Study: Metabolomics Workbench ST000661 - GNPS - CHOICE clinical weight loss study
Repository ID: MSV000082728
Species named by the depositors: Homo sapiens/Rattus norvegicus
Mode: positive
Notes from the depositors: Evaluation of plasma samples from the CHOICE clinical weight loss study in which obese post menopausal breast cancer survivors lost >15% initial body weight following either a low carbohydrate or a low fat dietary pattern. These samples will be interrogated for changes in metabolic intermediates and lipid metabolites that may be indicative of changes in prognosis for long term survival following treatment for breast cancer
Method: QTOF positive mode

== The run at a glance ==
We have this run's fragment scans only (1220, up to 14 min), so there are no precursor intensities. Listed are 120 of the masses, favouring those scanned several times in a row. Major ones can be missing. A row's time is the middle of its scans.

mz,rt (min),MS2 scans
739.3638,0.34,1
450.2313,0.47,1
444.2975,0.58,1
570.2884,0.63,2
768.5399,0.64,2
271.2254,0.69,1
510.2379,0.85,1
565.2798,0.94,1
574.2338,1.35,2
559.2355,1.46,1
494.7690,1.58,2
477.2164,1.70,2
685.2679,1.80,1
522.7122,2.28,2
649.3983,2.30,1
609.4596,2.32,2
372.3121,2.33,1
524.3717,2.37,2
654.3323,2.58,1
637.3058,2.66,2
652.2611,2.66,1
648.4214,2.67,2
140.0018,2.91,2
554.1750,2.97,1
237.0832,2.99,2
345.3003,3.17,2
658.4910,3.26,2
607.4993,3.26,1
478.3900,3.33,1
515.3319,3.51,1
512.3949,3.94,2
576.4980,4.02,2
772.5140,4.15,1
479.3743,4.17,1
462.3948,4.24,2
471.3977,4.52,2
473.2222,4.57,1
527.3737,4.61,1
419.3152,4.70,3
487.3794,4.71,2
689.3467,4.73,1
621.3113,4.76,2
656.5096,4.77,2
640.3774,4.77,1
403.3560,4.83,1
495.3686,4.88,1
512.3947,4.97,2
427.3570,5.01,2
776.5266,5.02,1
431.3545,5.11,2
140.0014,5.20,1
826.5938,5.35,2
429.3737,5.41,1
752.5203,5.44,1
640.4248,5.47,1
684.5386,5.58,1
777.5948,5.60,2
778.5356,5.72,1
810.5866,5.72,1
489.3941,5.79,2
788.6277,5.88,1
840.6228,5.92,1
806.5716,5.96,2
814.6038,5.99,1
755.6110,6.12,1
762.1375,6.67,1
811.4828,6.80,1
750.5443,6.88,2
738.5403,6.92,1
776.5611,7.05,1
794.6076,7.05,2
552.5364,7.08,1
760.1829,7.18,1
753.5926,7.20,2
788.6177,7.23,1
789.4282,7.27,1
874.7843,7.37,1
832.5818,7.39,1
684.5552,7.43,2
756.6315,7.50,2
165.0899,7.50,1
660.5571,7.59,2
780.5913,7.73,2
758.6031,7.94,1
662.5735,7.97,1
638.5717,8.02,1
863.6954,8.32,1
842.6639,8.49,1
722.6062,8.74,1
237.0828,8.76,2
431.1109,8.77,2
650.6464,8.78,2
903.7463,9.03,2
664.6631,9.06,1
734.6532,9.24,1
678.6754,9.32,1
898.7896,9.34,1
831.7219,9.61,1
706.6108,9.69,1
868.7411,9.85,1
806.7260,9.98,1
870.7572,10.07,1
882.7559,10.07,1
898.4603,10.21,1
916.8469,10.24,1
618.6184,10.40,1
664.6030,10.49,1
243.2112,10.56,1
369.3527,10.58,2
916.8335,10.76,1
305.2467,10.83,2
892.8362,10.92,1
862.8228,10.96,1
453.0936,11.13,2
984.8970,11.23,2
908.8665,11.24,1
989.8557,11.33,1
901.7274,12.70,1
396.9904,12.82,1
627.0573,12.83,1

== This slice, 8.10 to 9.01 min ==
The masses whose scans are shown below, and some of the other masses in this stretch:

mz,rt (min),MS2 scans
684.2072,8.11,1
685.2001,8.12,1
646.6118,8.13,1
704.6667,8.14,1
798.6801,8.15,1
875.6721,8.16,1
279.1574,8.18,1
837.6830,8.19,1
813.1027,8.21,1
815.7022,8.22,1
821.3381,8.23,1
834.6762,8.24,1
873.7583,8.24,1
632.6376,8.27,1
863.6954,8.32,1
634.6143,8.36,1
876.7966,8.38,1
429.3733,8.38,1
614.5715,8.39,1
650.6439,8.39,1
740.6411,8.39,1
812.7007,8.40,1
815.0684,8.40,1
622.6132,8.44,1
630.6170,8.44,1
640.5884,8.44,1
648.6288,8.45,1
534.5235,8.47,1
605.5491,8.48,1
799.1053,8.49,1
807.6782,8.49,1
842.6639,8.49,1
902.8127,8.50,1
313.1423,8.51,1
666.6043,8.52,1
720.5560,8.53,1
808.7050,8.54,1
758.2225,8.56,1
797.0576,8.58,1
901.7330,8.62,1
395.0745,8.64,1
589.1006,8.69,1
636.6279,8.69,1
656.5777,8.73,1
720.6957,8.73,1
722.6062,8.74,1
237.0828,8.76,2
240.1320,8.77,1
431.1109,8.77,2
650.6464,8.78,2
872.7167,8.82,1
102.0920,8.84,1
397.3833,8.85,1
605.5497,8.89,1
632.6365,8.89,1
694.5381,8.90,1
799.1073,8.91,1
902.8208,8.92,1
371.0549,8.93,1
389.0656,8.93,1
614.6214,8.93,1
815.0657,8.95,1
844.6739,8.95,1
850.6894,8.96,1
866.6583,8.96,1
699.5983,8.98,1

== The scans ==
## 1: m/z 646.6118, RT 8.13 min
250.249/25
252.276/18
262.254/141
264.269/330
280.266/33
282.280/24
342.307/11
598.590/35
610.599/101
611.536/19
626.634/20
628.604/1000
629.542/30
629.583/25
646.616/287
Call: Level 3: Cer 42:3;O2 | C42H79NO3 | [M+H]+. Only the total of carbons and double bonds is known.
Assigned peaks: 646.616: C42H80NO3+ (precursor); 628.604: C42H78NO2+ (loss of H2O); 264.269: C18H34N+; 262.254: C18H32N+

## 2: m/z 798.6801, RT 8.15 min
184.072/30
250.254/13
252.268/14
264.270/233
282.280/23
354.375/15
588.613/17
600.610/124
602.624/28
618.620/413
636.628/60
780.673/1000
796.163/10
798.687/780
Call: C47H92NO8+; most likely C47H91NO8 as [M+H]+. No structure assigned. Estimated probability 1.00.
Assigned peaks: 798.687: C47H92NO8+ (precursor); 780.673: C47H90NO7+ (loss of H2O); 636.628: C41H82NO3+; 618.620: C41H80NO2+; 600.610: C41H78NO+; 264.270: C18H34N+

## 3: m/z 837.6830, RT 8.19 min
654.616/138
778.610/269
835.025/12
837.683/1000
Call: [M+Na]+ of SM 42:1;O2, C47H95N2O6P. Estimated probability 0.94.
Assigned peaks: 837.683: C47H95N2NaO6P+ (precursor); 778.610: C44H86NNaO6P+ (loss of C3H9N)

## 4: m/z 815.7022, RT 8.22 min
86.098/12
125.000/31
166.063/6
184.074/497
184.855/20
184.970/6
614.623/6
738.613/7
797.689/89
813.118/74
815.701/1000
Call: Comes out with scan 3, and the two masses fit one molecule, C47H95N2O6P, as [M+Na]+ there and [M+H]+ here. SM 42:1;O2, C47H95N2O6P, [M+H]+; sphingomyelin by its class-specific fragments.
Assigned peaks: 815.701: C47H96N2O6P+ (precursor); 797.689: C47H94N2O5P+ (loss of H2O); 184.074: C5H15NO4P+; 125.000: C2H6O4P+

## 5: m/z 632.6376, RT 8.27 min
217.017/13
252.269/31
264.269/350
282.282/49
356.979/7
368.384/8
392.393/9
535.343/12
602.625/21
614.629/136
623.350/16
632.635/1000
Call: Level 4: C42H82NO2+.
Assigned peaks: 632.635: C42H82NO2+ (precursor); 602.625: C41H80NO+ (loss of CH2O); 264.269: C18H34N+; 252.269: C17H34N+

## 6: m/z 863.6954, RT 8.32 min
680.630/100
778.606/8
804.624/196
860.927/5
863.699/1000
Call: C49H97N2NaO6P+; most likely C49H97N2O6P as [M+Na]+. No structure assigned. Estimated probability 1.00. Likely class: Sphingolipids.
Assigned peaks: 863.699: C49H97N2NaO6P+ (precursor); 804.624: C46H88NNaO6P+ (loss of C3H9N); 778.606: C44H86NNaO6P+ (loss of C5H11N)

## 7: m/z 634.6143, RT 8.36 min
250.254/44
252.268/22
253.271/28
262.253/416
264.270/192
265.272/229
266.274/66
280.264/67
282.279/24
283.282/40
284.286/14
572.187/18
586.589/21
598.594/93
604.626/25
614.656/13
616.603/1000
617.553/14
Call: C41H80NO3+; most likely C41H79NO3 as [M+H]+. No structure assigned. Estimated probability 0.97.
Assigned peaks: 616.603: C41H78NO2+ (loss of H2O); 598.594: C41H76NO+ (loss of 2 H2O); 280.264: C18H34NO+; 264.270: C18H34N+; 262.253: C18H32N+; 250.254: C17H32N+

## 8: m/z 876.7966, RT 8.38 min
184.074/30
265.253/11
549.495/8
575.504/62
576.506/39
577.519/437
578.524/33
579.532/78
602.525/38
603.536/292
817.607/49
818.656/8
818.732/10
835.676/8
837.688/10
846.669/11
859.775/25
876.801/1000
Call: C55H106NO6+; most likely C55H102O6 as [M+NH4]+. No structure assigned. Estimated probability 0.98.
Assigned peaks: 876.801: C55H106NO6+ (precursor); 859.775: C55H103O6+ (loss of NH3); 603.536: C39H71O4+; 577.519: C37H69O4+; 575.504: C37H67O4+

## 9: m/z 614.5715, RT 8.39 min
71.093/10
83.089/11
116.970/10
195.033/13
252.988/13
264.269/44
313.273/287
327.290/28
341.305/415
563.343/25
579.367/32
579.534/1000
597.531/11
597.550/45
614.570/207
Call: The fragments point to diacylglycerol: DG 16:0_18:0, C37H72O5, [M+NH4]+.
Assigned peaks: 614.570: C37H76NO5+ (precursor); 597.550: C37H73O5+ (loss of NH3); 579.534: C37H71O4+ (loss of H2O + NH3); 341.305: C21H41O3+; 313.273: C19H37O3+; 264.269: C18H34N+

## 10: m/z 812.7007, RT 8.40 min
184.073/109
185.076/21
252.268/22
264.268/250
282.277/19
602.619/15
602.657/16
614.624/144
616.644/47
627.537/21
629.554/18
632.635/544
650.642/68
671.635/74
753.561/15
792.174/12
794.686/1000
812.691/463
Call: C48H94NO8+; most likely C48H93NO8 as [M+H]+. No structure assigned. Estimated probability 1.00. Likely class: Sphingolipids.
Assigned peaks: 812.691: C48H94NO8+ (precursor); 794.686: C48H92NO7+ (loss of H2O); 671.635: C45H83O3+; 632.635: C42H82NO2+; 614.624: C42H80NO+; 264.268: C18H34N+

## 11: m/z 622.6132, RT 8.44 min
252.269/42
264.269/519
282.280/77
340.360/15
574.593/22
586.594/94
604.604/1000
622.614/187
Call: The fragments point to ceramide: Cer 18:1;O2/22:0, C40H79NO3, [M+H]+. Double-bond positions are not determined.
Assigned peaks: 622.614: C40H80NO3+ (precursor); 604.604: C40H78NO2+ (loss of H2O); 586.594: C40H76NO+ (loss of 2 H2O); 282.280: C18H36NO+; 264.269: C18H34N+; 252.269: C17H34N+

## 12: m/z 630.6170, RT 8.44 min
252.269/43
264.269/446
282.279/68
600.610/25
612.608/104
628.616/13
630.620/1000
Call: The ion is C42H80NO2+. Estimated probability 1.00. Likely class: Sphingolipids.
Assigned peaks: 612.608: C42H78NO+ (loss of H2O); 600.610: C41H78NO+ (loss of CH2O); 282.279: C18H36NO+; 264.269: C18H34N+; 252.269: C17H34N+

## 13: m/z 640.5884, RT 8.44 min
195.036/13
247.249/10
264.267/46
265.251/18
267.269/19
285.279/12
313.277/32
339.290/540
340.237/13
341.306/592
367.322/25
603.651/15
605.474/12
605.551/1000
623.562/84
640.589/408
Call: Lipid: DG 18:0_18:1 (C39H74O5, [M+NH4]+).
Assigned peaks: 640.589: C39H78NO5+ (precursor); 623.562: C39H75O5+ (loss of NH3); 605.551: C39H73O4+ (loss of H2O + NH3); 341.306: C21H41O3+; 339.290: C21H39O3+

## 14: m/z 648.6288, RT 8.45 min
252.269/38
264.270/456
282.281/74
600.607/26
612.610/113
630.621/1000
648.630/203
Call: Level 3: Cer 18:1;O2/24:1 | C42H81NO3 | [M+H]+.
Assigned peaks: 648.630: C42H82NO3+ (precursor); 630.621: C42H80NO2+ (loss of H2O); 612.610: C42H78NO+ (loss of 2 H2O); 282.281: C18H36NO+; 264.270: C18H34N+

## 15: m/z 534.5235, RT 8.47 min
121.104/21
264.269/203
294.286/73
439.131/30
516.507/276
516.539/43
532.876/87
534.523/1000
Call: ceramide; Cer 18:1;O2/17:0; C35H69NO3; [M+H-H2O]+. Double-bond positions are not determined.
Assigned peaks: 534.523: C35H68NO2+ (precursor); 264.269: C18H34N+

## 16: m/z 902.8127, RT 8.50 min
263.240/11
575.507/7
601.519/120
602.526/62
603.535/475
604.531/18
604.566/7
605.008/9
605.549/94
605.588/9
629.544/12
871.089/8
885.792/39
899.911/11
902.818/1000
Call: Ion formula probably C57H108NO6+.
Assigned peaks: 902.818: C57H108NO6+ (precursor); 885.792: C57H105O6+ (loss of NH3); 605.549: C39H73O4+; 603.535: C39H71O4+; 602.526: C39H70O4+•; 601.519: C39H69O4+

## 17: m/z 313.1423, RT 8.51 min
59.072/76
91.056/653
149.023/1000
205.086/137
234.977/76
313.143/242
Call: [M+H]+ of C19H20O4: Benzyl butyl phthalate, CCCCOC(=O)c1ccccc1C(=O)OCc1ccccc1, or an isomer much like it. Estimated probability 0.95.
Assigned peaks: 313.143: C19H21O4+ (precursor); 205.086: C12H13O3+; 149.023: C8H5O3+
Structure candidates for C19H20O4 [M+H]+, most likely first: Benzyl butyl phthalate, CCCCOC(=O)c1ccccc1C(=O)OCc1ccccc1: 0.45; other: 0.55

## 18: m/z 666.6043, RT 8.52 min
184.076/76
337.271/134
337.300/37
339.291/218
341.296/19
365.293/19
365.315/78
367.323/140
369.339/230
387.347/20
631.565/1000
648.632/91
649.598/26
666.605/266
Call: DG 38:2, C41H76O5, [M+NH4]+; diacylglycerol by its class-specific fragments. Sum composition; the individual chains are not resolved.
Assigned peaks: 666.605: C41H80NO5+ (precursor); 631.565: C41H75O4+ (loss of H2O + NH3); 369.339: C23H45O3+; 367.323: C23H43O3+; 339.291: C21H39O3+

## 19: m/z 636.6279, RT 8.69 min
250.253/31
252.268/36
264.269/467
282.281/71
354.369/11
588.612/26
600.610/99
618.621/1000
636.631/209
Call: Level 3: Cer 18:1;O2/23:0 | C41H81NO3 | [M+H]+. Double-bond positions are not determined.
Assigned peaks: 636.631: C41H82NO3+ (precursor); 618.621: C41H80NO2+ (loss of H2O); 600.610: C41H78NO+ (loss of 2 H2O); 282.281: C18H36NO+; 264.269: C18H34N+

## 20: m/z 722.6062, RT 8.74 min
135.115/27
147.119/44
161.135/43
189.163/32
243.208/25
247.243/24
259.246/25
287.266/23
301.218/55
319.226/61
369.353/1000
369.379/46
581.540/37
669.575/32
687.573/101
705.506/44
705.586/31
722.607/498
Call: [M+NH4]+ of CE 20:4;O2, C47H76O4. Estimated probability 0.90.
Assigned peaks: 722.607: C47H80NO4+ (precursor); 687.573: C47H75O3+ (loss of H2O + NH3); 369.353: C27H45+; 319.226: C20H31O3+; 301.218: C20H29O2+

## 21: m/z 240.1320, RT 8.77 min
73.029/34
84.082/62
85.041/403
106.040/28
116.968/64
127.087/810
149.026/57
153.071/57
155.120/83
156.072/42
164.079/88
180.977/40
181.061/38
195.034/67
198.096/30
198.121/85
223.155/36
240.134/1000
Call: Losses from the precursor: C2H2O to 198.121. Low-mass fragments fit 84.082 C5H10N+.

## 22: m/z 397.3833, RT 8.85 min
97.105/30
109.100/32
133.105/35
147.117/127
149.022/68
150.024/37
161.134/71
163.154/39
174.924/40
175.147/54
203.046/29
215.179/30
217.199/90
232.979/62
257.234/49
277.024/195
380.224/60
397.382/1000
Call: Low-mass fragments fit 147.117 C11H15+.

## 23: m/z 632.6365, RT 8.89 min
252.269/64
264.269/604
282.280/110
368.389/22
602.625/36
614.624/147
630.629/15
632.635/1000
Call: The ion is C42H82NO2+. Estimated probability 1.00.
Assigned peaks: 614.624: C42H80NO+ (loss of H2O); 602.625: C41H80NO+ (loss of CH2O); 282.280: C18H36NO+; 264.269: C18H34N+; 252.269: C17H34N+

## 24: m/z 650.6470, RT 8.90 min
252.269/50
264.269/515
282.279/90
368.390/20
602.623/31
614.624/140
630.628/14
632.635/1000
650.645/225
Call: [M+H]+ of Cer 18:1;O2/24:0, C42H83NO3 (rule-based lipid annotation).
Assigned peaks: 650.645: C42H84NO3+ (precursor); 632.635: C42H82NO2+ (loss of H2O); 614.624: C42H80NO+ (loss of 2 H2O); 282.279: C18H36NO+; 264.269: C18H34N+; 252.269: C17H34N+

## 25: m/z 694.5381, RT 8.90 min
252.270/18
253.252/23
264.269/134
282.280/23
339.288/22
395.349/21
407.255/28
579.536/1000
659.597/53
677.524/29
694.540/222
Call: Ion formula probably C37H77NO8P+. This scan alone may not settle the call.

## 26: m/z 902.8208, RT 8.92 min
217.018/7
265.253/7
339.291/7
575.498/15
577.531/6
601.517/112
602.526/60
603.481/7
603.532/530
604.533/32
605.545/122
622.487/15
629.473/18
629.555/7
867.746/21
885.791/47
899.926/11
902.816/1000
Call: Lipid: TG 54:3 (C57H104O6, [M+NH4]+). Only the total of carbons and double bonds is known.
Assigned peaks: 902.816: C57H108NO6+ (precursor); 885.791: C57H105O6+ (loss of NH3); 602.526: C39H70O4+•; 601.517: C39H69O4+

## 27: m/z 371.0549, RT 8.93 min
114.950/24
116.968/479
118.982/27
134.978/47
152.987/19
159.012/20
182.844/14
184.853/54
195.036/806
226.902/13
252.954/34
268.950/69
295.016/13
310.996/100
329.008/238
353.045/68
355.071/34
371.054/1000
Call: Reads as metal adduct ion. Estimated probability 0.78.

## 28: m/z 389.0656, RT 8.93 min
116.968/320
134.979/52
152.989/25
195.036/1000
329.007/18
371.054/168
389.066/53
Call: The ion at 195.036 would be the monomer if this is a proton-bound dimer. Losses from the precursor: H2O to 371.054.

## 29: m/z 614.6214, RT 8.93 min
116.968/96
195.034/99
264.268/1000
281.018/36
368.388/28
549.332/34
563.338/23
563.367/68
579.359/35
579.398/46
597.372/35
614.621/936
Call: Ion formula probably C42H80NO+. This scan alone may not settle the call. Estimated probability 0.69.
Assigned peaks: 614.621: C42H80NO+ (precursor); 264.268: C18H34N+

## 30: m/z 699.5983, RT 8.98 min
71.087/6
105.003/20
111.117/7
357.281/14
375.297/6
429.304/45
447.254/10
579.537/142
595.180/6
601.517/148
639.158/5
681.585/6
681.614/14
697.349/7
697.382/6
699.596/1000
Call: Reads as inorganic or metal-containing ion. Estimated probability 0.80.

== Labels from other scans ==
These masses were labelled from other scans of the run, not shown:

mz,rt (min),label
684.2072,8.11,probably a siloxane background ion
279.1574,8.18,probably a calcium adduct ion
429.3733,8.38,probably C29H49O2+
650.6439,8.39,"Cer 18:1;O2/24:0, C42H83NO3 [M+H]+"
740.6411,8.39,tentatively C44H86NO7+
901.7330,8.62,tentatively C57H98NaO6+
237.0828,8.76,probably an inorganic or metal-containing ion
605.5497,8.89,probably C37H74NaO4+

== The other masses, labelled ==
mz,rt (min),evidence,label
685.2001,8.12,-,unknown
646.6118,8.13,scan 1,"Cer 42:3;O2, C42H79NO3 [M+H]+"
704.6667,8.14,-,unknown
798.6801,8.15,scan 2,probably C47H91NO8 [M+H]+
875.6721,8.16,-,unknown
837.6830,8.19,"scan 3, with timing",probably [M+Na]+ of the molecule that gives 815.7022 (SM 42:1;O2)
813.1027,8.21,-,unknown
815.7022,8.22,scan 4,"SM 42:1;O2, C47H95N2O6P [M+H]+"
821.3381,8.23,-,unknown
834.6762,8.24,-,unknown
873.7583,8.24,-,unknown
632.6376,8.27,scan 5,C42H82NO2+
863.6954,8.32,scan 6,probably C49H97N2O6P [M+Na]+
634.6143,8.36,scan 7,probably C41H79NO3 [M+H]+
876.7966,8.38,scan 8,probably C55H102O6 [M+NH4]+
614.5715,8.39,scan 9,"DG 16:0_18:0, C37H72O5 [M+NH4]+"
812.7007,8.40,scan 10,probably C48H93NO8 [M+H]+
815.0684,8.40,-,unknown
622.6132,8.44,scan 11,"Cer 18:1;O2/22:0, C40H79NO3 [M+H]+"
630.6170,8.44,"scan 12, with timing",probably [M+H-H2O]+ of the molecule that gives 648.6288 (Cer 18:1;O2/24:1)
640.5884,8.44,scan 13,"DG 18:0_18:1, C39H74O5 [M+NH4]+"
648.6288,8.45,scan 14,"Cer 18:1;O2/24:1, C42H81NO3 [M+H]+"
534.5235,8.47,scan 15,"Cer 18:1;O2/17:0, C35H69NO3 [M+H-H2O]+"
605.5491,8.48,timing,probably [M+H-H2O]+ of the molecule that gives 640.5884 (DG 18:0_18:1)
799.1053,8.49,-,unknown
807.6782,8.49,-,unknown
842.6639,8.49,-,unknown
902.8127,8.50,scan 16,tentatively C57H108NO6+
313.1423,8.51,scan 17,"Benzyl butyl phthalate or an isomer, C19H20O4 [M+H]+, usually a lab contaminant"
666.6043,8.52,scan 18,"DG 38:2, C41H76O5 [M+NH4]+"
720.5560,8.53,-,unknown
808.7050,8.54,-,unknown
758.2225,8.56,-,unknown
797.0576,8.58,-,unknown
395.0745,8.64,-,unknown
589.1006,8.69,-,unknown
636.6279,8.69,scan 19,"Cer 18:1;O2/23:0, C41H81NO3 [M+H]+"
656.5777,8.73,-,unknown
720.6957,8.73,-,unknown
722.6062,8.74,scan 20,"CE 20:4;O2, C47H76O4 [M+NH4]+"
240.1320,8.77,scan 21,unknown
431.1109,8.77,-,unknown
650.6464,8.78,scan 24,"Cer 18:1;O2/24:0, C42H83NO3 [M+H]+"
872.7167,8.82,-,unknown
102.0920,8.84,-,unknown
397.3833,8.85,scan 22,unknown
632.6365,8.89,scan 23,C42H82NO2+
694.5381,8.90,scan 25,tentatively C37H77NO8P+
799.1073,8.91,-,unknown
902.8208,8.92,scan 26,"TG 54:3, C57H104O6 [M+NH4]+"
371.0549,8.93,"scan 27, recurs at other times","probably a metal adduct ion (perhaps background, or a peak's tail)"
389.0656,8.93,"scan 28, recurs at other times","unknown (perhaps background, or a peak's tail)"
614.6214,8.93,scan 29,tentatively C42H80NO+
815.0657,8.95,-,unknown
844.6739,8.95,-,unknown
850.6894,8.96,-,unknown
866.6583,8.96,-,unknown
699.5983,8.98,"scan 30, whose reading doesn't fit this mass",unknown

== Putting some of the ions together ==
- At 8.22 min, 2 masses probably come from one molecule, SM 42:1;O2 (C47H95N2O6P): 815.7022 [M+H]+ and 837.6830 [M+Na]+.
- At 8.44 min, 2 masses probably come from one molecule, DG 18:0_18:1 (C39H74O5): 640.5884 [M+NH4]+ and 605.5491 [M+H-H2O]+.
- At 8.45 min, 2 masses probably come from one molecule, Cer 18:1;O2/24:1 (C42H81NO3): 648.6288 [M+H]+ and 630.6170 [M+H-H2O]+.